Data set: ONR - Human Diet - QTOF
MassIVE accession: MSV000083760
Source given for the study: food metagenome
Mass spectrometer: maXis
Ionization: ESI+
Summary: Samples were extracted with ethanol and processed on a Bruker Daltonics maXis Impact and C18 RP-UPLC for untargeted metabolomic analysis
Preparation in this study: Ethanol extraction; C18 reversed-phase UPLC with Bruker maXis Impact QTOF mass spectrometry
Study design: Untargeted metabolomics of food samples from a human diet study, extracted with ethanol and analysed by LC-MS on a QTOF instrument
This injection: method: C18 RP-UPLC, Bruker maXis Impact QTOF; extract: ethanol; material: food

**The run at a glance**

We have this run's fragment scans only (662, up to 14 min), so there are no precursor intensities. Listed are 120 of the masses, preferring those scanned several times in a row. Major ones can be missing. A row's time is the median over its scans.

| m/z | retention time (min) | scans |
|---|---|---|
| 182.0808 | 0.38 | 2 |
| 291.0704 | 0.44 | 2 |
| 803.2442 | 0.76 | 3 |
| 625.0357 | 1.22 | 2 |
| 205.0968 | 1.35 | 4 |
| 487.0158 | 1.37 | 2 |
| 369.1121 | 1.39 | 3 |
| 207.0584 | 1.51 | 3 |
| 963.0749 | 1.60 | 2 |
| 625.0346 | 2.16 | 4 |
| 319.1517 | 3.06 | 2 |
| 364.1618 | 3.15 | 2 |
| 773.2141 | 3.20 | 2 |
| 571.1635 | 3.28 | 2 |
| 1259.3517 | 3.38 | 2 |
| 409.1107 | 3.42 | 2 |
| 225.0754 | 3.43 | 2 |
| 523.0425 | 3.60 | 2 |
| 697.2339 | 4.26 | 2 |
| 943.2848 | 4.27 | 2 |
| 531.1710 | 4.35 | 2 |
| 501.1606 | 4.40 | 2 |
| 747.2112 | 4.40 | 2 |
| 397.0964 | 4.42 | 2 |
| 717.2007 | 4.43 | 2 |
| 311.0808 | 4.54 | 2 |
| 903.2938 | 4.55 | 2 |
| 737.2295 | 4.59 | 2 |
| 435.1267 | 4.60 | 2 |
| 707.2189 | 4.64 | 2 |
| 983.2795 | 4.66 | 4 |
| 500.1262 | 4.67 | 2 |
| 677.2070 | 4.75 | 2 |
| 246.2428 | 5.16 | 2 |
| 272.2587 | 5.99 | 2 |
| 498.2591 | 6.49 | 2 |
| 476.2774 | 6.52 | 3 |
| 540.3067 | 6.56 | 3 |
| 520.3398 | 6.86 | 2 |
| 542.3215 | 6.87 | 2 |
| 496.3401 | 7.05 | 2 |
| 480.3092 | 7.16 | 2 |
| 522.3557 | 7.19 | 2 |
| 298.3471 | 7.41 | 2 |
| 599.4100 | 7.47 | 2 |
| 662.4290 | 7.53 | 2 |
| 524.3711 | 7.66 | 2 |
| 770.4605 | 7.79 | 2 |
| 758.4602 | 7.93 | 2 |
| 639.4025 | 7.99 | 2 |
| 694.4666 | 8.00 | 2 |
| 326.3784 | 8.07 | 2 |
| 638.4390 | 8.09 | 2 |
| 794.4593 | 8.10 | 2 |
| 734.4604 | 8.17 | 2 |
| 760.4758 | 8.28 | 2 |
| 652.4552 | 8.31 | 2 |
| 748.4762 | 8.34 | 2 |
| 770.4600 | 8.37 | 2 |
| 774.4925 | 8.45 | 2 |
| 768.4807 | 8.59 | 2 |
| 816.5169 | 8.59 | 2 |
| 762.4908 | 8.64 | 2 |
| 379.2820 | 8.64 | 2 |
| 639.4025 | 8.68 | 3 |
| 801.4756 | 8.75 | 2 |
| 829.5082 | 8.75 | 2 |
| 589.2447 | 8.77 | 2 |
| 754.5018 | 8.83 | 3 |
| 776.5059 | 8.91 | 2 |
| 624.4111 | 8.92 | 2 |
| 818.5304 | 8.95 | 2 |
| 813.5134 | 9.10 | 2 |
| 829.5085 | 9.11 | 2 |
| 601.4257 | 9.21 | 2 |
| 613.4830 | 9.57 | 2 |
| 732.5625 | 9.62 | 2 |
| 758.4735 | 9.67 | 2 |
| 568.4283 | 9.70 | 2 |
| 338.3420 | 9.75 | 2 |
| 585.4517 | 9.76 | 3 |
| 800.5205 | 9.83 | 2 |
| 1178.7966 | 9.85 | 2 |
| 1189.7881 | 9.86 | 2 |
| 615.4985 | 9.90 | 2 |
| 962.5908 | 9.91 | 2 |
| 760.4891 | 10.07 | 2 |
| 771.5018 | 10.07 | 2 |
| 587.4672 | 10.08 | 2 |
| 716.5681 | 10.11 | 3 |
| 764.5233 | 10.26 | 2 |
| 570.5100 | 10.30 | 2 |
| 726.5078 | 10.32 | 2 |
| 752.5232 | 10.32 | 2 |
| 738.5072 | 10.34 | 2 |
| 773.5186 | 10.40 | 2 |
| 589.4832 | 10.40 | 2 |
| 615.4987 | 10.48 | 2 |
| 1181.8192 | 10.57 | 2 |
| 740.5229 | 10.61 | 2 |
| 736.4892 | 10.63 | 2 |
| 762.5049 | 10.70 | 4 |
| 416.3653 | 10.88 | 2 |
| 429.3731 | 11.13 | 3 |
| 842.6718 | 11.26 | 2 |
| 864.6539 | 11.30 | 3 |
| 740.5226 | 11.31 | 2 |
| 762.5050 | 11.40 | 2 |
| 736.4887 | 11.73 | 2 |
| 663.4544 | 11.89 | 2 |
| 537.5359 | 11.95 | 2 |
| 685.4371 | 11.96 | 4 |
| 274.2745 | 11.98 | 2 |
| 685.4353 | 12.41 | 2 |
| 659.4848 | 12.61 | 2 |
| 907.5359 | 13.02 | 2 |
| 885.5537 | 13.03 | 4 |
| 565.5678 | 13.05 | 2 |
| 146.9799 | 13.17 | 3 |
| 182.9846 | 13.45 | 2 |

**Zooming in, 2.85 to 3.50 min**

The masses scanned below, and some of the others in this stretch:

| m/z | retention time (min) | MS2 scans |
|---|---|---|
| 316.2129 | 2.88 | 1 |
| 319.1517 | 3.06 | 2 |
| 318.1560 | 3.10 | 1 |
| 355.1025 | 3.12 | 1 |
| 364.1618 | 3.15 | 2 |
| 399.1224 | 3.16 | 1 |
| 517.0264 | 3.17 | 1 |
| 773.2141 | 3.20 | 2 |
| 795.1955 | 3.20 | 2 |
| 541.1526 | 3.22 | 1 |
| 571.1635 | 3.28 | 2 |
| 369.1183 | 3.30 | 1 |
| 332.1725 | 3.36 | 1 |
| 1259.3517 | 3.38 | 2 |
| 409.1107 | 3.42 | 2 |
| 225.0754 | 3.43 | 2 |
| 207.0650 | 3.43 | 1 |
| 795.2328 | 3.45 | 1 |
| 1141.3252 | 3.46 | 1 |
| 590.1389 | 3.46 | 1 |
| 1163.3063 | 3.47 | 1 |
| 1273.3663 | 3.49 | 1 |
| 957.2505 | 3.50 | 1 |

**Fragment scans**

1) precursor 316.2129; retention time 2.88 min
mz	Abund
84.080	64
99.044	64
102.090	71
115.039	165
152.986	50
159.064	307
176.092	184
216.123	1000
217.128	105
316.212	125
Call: Tentatively COC(=O)CCC(=O)OCCN1C(C)(C)CC(O)CC1(C)C (C16H29NO5, [M+H]+).
Structure candidates for C16H29NO5 [M+H]+, most likely first: COC(=O)CCC(=O)OCCN1C(C)(C)CC(O)CC1(C)C, p=64%; C=C(CC(=O)OC)OOCCN1C(C)(C)CC(O)CC1(C)C, p=6%; COC(=O)CCC(=O)OCCN1C(C)(C)CCC(O)C1(C)C, p=3%; something else, p=27%
Peaks: 84.080 = C5H10N+; 99.044 = C5H7O2+; 102.090 = C5H12NO+; 115.039 = C5H7O3+; 159.064 = C7H11O4+ (C9H19NO lost); 176.092 = C7H14NO4+ (C9H16O lost); 216.123 = C10H18NO4+ (C6H12O lost); 316.212 = C16H30NO5+ (precursor)

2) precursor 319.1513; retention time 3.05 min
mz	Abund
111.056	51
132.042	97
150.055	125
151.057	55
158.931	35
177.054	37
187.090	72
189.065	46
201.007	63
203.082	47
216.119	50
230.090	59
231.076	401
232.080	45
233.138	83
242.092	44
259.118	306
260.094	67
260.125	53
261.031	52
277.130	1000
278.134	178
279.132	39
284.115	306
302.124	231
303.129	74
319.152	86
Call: Best ion formula, uncertain: C14H19N6O3+. This scan alone may not settle the call.
Peaks: 150.055 = C8H8NO2+ (C6H11N5O lost); 189.065 = C10H9N2O2+ (C4H10N4O lost); 203.082 = C11H11N2O2+ (C3H8N4O lost); 231.076 = C12H11N2O3+ (C2H8N4 lost); 233.138 = C12H17N4O+ (C2H2N2O2 lost); 242.092 = C13H12N3O2+ (CH7N3O lost); 259.118 = C13H15N4O2+ (CH4N2O lost); 277.130 = C13H17N4O3+ (CH2N2 lost); 302.124 = C14H16N5O3+ (NH3 lost); 319.152 = C14H19N6O3+ (precursor)

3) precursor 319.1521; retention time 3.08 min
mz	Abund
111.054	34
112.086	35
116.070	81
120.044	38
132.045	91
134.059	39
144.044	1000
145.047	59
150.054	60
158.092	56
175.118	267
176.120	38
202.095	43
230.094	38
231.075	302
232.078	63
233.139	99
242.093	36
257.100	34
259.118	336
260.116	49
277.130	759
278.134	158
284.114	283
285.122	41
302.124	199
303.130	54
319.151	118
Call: Best ion formula, uncertain: C14H19N6O3+. This scan alone may not settle the call.
Peaks: 116.070 = C5H10NO2+; 132.045 = C8H6NO+ (C6H13N5O2 lost); 144.044 = C9H6NO+ (C5H13N5O2 lost); 150.054 = C8H8NO2+ (C6H11N5O lost); 158.092 = C6H12N3O2+ (C8H7N3O lost); 175.118 = C6H15N4O2+ (C8H4N2O lost); 231.075 = C12H11N2O3+ (C2H8N4 lost); 233.139 = C12H17N4O+ (C2H2N2O2 lost); 259.118 = C13H15N4O2+ (CH4N2O lost); 284.114 = C14H14N5O2+ (H2O + NH3 lost); 302.124 = C14H16N5O3+ (NH3 lost); 319.151 = C14H19N6O3+ (precursor)

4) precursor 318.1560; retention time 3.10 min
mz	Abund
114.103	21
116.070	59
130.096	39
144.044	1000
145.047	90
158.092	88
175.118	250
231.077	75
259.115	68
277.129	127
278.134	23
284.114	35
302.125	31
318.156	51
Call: Tentatively N-(1H-indolyl-3-carbonyl)-arginine (2), N=C(N)NCCCC(NC(=O)c1c[nH]c2ccccc12)C(=O)O (C15H19N5O3, [M+H]+).
Structure candidates for C15H19N5O3 [M+H]+, most likely first: N-(1H-indolyl-3-carbonyl)-arginine (2), N=C(N)NCCCC(NC(=O)c1c[nH]c2ccccc12)C(=O)O, p=53%; something else, p=47%
Peaks: 116.070 = C5H10NO2+; 144.044 = C9H6NO+ (C6H14N4O2 lost); 158.092 = C6H12N3O2+ (C9H8N2O lost); 175.118 = C6H15N4O2+ (C9H5NO lost); 231.077 = C12H11N2O3+ (C3H9N3 lost); 277.129 = C13H17N4O3+ (C2H3N lost); 318.156 = C15H20N5O3+ (precursor)

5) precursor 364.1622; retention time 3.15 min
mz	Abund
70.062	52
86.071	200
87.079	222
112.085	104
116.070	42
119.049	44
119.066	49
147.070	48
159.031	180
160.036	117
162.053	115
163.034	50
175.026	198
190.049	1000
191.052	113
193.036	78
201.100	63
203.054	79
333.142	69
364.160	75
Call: Best ion formula, uncertain: C16H22N5O5+.
Peaks: 86.071 = C3H8N3+; 116.070 = C5H10NO2+; 119.049 = C8H7O+; 159.031 = C9H5NO2+•; 162.053 = C7H6N4O+•; 163.034 = C4H7N2O5+; 175.026 = C9H5NO3+•; 190.049 = C10H8NO3+ (C6H14N4O2 lost); 364.160 = C16H22N5O5+ (precursor)

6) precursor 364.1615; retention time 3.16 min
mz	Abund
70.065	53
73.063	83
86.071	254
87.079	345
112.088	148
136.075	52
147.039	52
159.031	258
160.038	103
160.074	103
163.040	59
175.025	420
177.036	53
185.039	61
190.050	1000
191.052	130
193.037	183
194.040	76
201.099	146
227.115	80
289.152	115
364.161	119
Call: Best ion formula, uncertain: C16H22N5O5+.
Peaks: 70.065 = C4H8N+; 86.071 = C3H8N3+; 136.075 = C8H10NO+; 147.039 = C4H7N2O4+; 159.031 = C9H5NO2+•; 160.038 = C9H6NO2+; 160.074 = C10H10NO+; 190.050 = C10H8NO3+ (C6H14N4O2 lost); 364.161 = C16H22N5O5+ (precursor)

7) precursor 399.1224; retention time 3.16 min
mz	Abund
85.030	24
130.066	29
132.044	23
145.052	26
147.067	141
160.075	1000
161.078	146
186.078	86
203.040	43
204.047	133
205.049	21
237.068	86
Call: Likely formula C17H22N2O7S ([M+H]+, ion C17H23N2O7S+).
Structure candidates for C17H22N2O7S [M+H]+, most likely first: COc1cccc2[nH]cc(CC(=NO)SC3OC(CO)C(O)C(O)C3O)c12, p=49%; something else, p=51%
Peaks: 147.067 = C9H9NO+•; 160.075 = C10H10NO+; 204.047 = C11H10NOS+ (C6H13NO6 lost); 237.068 = C11H13N2O2S+ (C6H10O5 lost)

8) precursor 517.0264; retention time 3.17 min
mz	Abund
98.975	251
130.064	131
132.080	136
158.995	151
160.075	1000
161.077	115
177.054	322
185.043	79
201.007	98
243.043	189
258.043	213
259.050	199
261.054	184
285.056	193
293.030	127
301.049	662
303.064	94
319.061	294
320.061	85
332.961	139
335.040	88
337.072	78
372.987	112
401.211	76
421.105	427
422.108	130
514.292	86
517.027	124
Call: Low-mass fragments fit 132.080 C9H10N+, 130.064 C9H8N+.

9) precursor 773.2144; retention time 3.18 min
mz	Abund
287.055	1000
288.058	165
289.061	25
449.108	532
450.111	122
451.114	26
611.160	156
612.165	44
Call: The ion is C33H41O21+.
Peaks: 287.055 = C15H11O6+; 449.108 = C21H21O11+; 611.160 = C27H31O16+ (C6H10O5 lost)

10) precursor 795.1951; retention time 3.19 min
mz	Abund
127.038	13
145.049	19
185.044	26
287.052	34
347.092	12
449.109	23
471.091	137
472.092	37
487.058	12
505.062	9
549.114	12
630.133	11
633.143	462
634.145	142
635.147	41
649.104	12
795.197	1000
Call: Tentatively Kaempferol 3,7,4'-O-triglucoside, O=c1c(OC2OC(CO)C(O)C(O)C2O)c(-c2ccc(OC3OC(CO)C(O)C(O)C3O)cc2)oc2cc(OC3OC(CO)C(O)C(O)C3O)cc(O)c12 or a related isomer (C33H40O21, [M+Na]+). Likely class: Flavonoids.
Peaks: 145.049 = C6H9O4+; 185.044 = C8H9O5+; 287.052 = C13H12NaO6+; 449.109 = C12H26NaO16+; 471.091 = C23H19O11+; 795.197 = C33H40NaO21+ (precursor)

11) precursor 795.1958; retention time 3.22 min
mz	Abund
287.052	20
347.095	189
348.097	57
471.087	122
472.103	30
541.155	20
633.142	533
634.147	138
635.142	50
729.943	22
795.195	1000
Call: Tentatively Kaempferol 3,7,4'-O-triglucoside, O=c1c(OC2OC(CO)C(O)C(O)C2O)c(-c2ccc(OC3OC(CO)C(O)C(O)C3O)cc2)oc2cc(OC3OC(CO)C(O)C(O)C3O)cc(O)c12 or a related isomer (C33H40O21, [M+Na]+). Likely class: Flavonoids.
Peaks: 471.087 = C21H20NaO11+; 795.195 = C33H40NaO21+ (precursor)

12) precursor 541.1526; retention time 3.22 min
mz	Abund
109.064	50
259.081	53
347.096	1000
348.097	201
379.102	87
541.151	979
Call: Likely formula C22H30O14 ([M+Na]+, ion C22H30NaO14+).
Peaks: 109.064 = C7H9O+; 259.081 = C11H15O7+; 347.096 = C14H19O10+ (C8H11NaO4 lost); 379.102 = C18H19O9+; 541.151 = C22H30NaO14+ (precursor)

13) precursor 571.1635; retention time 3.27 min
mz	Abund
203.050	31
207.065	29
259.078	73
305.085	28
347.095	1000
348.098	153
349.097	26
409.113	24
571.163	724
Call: Likely formula C23H32O15 ([M+Na]+, ion C23H32NaO15+).
Structure candidates for C23H32O15 [M+Na]+, most likely first: COc1cc(C=CC(=O)OC2OC(COC3OC(CO)C(O)C(O)C3O)C(O)C(O)C2O)cc(OC)c1O (in silico), p=13%; COc1cc(OC2OC(COC3OC(CO)C(O)C(O)C3O)C(O)C(O)C2O)c2c(c1C)OC(OC)C2=O, p=6%; COc1cc(C=CC(=O)O)cc(OC)c1OC1OC(COC2OC(CO)C(O)C(O)C2O)C(O)C(O)C1O (in silico), p=4%; something else, p=77%
Peaks: 259.078 = C9H16NaO7+; 571.163 = C23H32NaO15+ (precursor)

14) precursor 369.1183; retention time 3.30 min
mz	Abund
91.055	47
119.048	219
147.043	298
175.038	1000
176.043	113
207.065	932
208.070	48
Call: The ion is C17H21O9+. Likely class: Cinnamic acids and derivatives.
Peaks: 91.055 = C7H7+; 119.048 = C8H7O+; 147.043 = C9H7O2+; 175.038 = C10H7O3+ (C7H14O6 lost); 207.065 = C11H11O4+ (C6H10O5 lost)

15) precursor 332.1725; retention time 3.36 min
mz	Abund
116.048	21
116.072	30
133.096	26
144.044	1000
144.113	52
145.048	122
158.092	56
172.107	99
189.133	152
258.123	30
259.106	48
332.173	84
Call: Likely formula C16H21N5O3 ([M+H]+, ion C16H22N5O3+).
Structure candidates for C16H21N5O3 [M+H]+, most likely first: CN(CCCC(NC(=O)c1c[nH]c2ccccc12)C(=O)O)C(=N)N (in silico), p=7%; CN=C(N)NCCCC(NC(=O)c1c[nH]c2ccccc12)C(=O)O (in silico), p=3%; something else, p=90%
Peaks: 144.044 = C9H6NO+ (C7H16N4O2 lost); 144.113 = C6H14N3O+ (C10H8N2O2 lost); 158.092 = C6H12N3O2+ (C10H10N2O lost); 172.107 = C7H14N3O2+ (C9H8N2O lost); 259.106 = C14H15N2O3+ (C2H7N3 lost); 332.173 = C16H22N5O3+ (precursor)

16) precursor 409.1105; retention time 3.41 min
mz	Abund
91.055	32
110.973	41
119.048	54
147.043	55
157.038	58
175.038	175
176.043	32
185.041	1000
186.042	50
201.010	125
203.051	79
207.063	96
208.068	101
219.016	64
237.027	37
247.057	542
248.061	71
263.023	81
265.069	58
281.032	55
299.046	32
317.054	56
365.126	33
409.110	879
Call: Tentatively Sinapoylhexoside, COc1cc(C=CC(=O)OC2OC(CO)C(O)C(O)C2O)cc(OC)c1O or a related isomer (C17H22O10, [M+Na]+).
Structure candidates for C17H22O10 [M+Na]+, most likely first: Sinapoylhexoside, COc1cc(C=CC(=O)OC2OC(CO)C(O)C(O)C2O)cc(OC)c1O, p=12%; Sinapic acid O-glucoside, COc1cc(C=CC(=O)O)cc(OC)c1OC1OC(CO)C(O)C(O)C1O, p=7%; something else, p=81%
Peaks: 119.048 = C8H7O+; 147.043 = C9H7O2+; 175.038 = C10H7O3+; 185.041 = C6H10NaO5+; 203.051 = C6H12NaO6+; 247.057 = C11H12NaO5+ (C6H10O5 lost); 265.069 = C13H13O6+ (C4H9NaO4 lost); 409.110 = C17H22NaO10+ (precursor)

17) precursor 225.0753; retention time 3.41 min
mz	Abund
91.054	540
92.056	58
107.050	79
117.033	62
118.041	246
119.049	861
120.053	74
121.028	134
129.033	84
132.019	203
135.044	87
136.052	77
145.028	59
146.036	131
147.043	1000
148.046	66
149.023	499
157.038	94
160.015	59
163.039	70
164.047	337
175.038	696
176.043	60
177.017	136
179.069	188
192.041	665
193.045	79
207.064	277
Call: [M+H]+, C11H12O5, COc1cc(C=CC(=O)O)cc(OC)c1O, Sinapic acid [level 2]. (Cinnamic acids and derivatives).
Peaks: 91.054 = C7H7+ benzyl/tropylium; 107.050 = C7H7O+ (C4H6O4 lost); 117.033 = C8H5O+ (C3H8O4 lost); 118.041 = C8H6O+•; 119.049 = C8H7O+ (C3H6O4 lost); 121.028 = C7H5O2+ (C4H8O3 lost); 129.033 = C9H5O+; 135.044 = C8H7O2+ (C3H6O3 lost); 145.028 = C9H5O2+; 146.036 = C9H6O2+•; 147.043 = C9H7O2+ coumaroyl acylium; 149.023 = C8H5O3+ (C3H8O2 lost); 163.039 = C9H7O3+ caffeoyl acylium; 164.047 = C9H8O3+•; 175.038 = C10H7O3+; 177.017 = C9H5O4+; 179.069 = C10H11O3+ (CH2O2 lost); 192.041 = C10H8O4+•; 207.064 = C11H11O4+ (H2O lost)

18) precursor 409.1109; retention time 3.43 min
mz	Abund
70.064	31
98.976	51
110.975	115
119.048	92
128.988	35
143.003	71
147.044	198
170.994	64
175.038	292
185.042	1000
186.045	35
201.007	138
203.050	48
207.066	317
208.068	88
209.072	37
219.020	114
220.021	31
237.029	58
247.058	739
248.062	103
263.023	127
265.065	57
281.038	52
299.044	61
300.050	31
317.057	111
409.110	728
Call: The ion is C17H22NaO10+. This scan alone may not settle the call.

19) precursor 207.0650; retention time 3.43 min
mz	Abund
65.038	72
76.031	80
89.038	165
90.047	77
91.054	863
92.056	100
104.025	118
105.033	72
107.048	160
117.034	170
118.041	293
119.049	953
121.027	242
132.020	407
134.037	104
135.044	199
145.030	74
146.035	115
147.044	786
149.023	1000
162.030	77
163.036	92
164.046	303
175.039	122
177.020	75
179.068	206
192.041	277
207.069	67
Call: Appears at about the same time as scan 17, and the two masses fit one molecule, C11H12O5, as [M+H]+ there and [M+H-H2O]+ here. So this ion is probably C11H11O4+.
Peaks: 65.038 = C5H5+ (C6H6O4 lost); 89.038 = C7H5+ (C4H6O4 lost); 91.054 = C7H7+ (C4H4O4 lost); 104.025 = C7H4O+•; 105.033 = C7H5O+ (C4H6O3 lost); 107.048 = C7H7O+ (C4H4O3 lost); 117.034 = C8H5O+ (C3H6O3 lost); 118.041 = C8H6O+•; 119.049 = C8H7O+ (C3H4O3 lost); 121.027 = C7H5O2+ (C4H6O2 lost); 134.037 = C8H6O2+•; 135.044 = C8H7O2+ (C3H4O2 lost); 146.035 = C9H6O2+•; 147.044 = C9H7O2+ (C2H4O2 lost); 149.023 = C8H5O3+ (C3H6O lost); 164.046 = C9H8O3+•; 175.039 = C10H7O3+ (CH4O lost); 192.041 = C10H8O4+•

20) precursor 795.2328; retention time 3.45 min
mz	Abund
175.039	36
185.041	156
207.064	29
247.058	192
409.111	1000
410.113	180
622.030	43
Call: Comes out with scan 16, and together they fit one molecule, C17H22O10, as [M+Na]+ there and [2M+Na]+ here. That would make the ion C34H44NaO20+.
Peaks: 185.041 = C6H10NaO5+

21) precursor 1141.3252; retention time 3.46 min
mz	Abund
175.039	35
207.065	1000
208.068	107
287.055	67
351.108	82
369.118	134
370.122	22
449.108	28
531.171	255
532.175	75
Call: Tentatively COc1cc(C=CC(=O)OC2C(OC3C(Oc4c(-c5ccc(O)cc5)oc5cc(OC6OC(CO)C(OC7OC(CO)C(O)C(O)C7O)C(O)C6O)cc(O)c5c4=O)OC(CO)C(O)C3O)OC(CO)C(O)C2O)cc(OC)c1O or a related isomer (C50H60O30, [M+H]+).
Peaks: 207.065 = C11H11O4+; 287.055 = C15H11O6+; 351.108 = C17H19O8+; 369.118 = C17H21O9+

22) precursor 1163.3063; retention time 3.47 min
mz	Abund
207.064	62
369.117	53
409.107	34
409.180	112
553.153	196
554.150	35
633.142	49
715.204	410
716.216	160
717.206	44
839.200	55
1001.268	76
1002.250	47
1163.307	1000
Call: Elutes with scan 21, and the two masses fit one molecule, C50H60O30, as [M+H]+ there and [M+Na]+ here. The ion is then C50H60NaO30+.
Structure candidates for C50H60O30 [M+Na]+, most likely first: COc1cc(C=CC(=O)OC2C(OC3C(Oc4c(-c5ccc(O)cc5)oc5cc(OC6OC(CO)C(OC7OC(CO)C(O)C(O)C7O)C(O)C6O)cc(O)c5c4=O)OC(CO)C(O)C3O)OC(CO)C(O)C2O)cc(OC)c1O, p=11%; COc1cc(C=CC(=O)OC2C(OC3C(Oc4c(-c5ccc(O)cc5)oc5cc(OC6OC(CO)C(O)C(O)C6O)cc(O)c5c4=O)OC(COC4OC(CO)C(O)C(O)C4O)C(O)C3O)OC(CO)C(O)C2O)cc(OC)c1O (in silico), p=8%; COc1cc(C=CC(=O)OCC2OC(OC3C(OC4C(Oc5c(-c6ccc(O)cc6)oc6cc(OC7OC(CO)C(O)C(O)C7O)cc(O)c6c5=O)OC(CO)C(O)C4O)OC(CO)C(O)C3O)C(O)C(O)C2O)cc(OC)c1O, p=5%; something else, p=76%
Peaks: 207.064 = C11H11O4+; 369.117 = C17H21O9+; 1002.250 = C42H50O28+•; 1163.307 = C50H60NaO30+ (precursor)

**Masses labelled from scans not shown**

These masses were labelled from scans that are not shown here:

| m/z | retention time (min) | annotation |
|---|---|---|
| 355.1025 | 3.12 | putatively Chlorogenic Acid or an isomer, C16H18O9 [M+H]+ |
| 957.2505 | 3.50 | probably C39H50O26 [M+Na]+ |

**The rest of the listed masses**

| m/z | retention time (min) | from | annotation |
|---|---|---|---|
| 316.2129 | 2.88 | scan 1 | tentatively COC(=O)CCC(=O)OCCN1C(C)(C)CC(O)CC1(C)C, C16H29NO5 [M+H]+, usually a lab contaminant |
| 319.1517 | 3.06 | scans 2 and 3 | tentatively C14H19N6O3+ |
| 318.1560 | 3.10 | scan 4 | tentatively N-(1H-indolyl-3-carbonyl)-arginine (2), C15H19N5O3 [M+H]+ |
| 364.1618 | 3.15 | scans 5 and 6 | tentatively C16H22N5O5+ |
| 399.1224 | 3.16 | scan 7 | probably C17H22N2O7S [M+H]+ |
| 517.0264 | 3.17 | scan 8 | unknown |
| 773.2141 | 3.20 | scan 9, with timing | probably [M+H]+ of the molecule that gives 795.1955 (tentatively Kaempferol 3,7,4'-O-triglucoside or an isomer) |
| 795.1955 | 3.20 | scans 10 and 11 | tentatively Kaempferol 3,7,4'-O-triglucoside or an isomer, C33H40O21 [M+Na]+ |
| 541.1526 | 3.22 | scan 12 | probably C22H30O14 [M+Na]+ |
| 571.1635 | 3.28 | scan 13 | probably C23H32O15 [M+Na]+ |
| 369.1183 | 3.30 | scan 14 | C17H21O9+ |
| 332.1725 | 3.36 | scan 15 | probably C16H21N5O3 [M+H]+ |
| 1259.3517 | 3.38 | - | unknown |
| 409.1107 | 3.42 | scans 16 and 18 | tentatively Sinapoylhexoside or an isomer, C17H22O10 [M+Na]+ |
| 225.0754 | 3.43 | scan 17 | putatively Sinapic acid, C11H12O5 [M+H]+ |
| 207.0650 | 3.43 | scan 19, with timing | probably [M+H-H2O]+ of the molecule that gives 225.0754 (putatively Sinapic acid) |
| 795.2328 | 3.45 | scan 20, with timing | probably [2M+Na]+ of the molecule that gives 409.1107 (tentatively Sinapoylhexoside or an isomer) |
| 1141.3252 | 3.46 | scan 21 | tentatively COc1cc(C=CC(=O)OC2C(OC3C(Oc4c(-c5ccc(O)cc5)oc5cc(OC6OC(CO)C(OC7OC(CO)C(O)C(O)C7O)C(O)C6O)cc(O)c5c4=O)OC(CO)C(O)C3O)OC(CO)C(O)C2O)cc(OC)c1O or an isomer, C50H60O30 [M+H]+ |
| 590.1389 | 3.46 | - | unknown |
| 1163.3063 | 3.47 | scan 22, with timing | probably [M+Na]+ of the molecule that gives 1141.3252 (C50H60O30) |
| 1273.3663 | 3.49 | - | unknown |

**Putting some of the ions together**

- At 3.20 min, 2 masses probably come from one molecule, tentatively Kaempferol 3,7,4'-O-triglucoside or an isomer (C33H40O21): 795.1955 [M+Na]+ and 773.2141 [M+H]+.
- At 3.42 min, 2 masses probably come from one molecule, tentatively Sinapoylhexoside or an isomer (C17H22O10): 409.1107 [M+Na]+ and 795.2328 [2M+Na]+.
- At 3.43 min, 2 masses probably come from one molecule, putatively Sinapic acid (C11H12O5): 225.0754 [M+H]+ and 207.0650 [M+H-H2O]+.
- At 3.46 min, 2 masses probably come from one molecule, tentatively COc1cc(C=CC(=O)OC2C(OC3C(Oc4c(-c5ccc(O)cc5)oc5cc(OC6OC(CO)C(OC7OC(CO)C(O)C(O)C7O)C(O)C6O)cc(O)c5c4=O)OC(CO)C(O)C3O)OC(CO)C(O)C2O)cc(OC)c1O or an isomer (C50H60O30): 1141.3252 [M+H]+ and 1163.3063 [M+Na]+.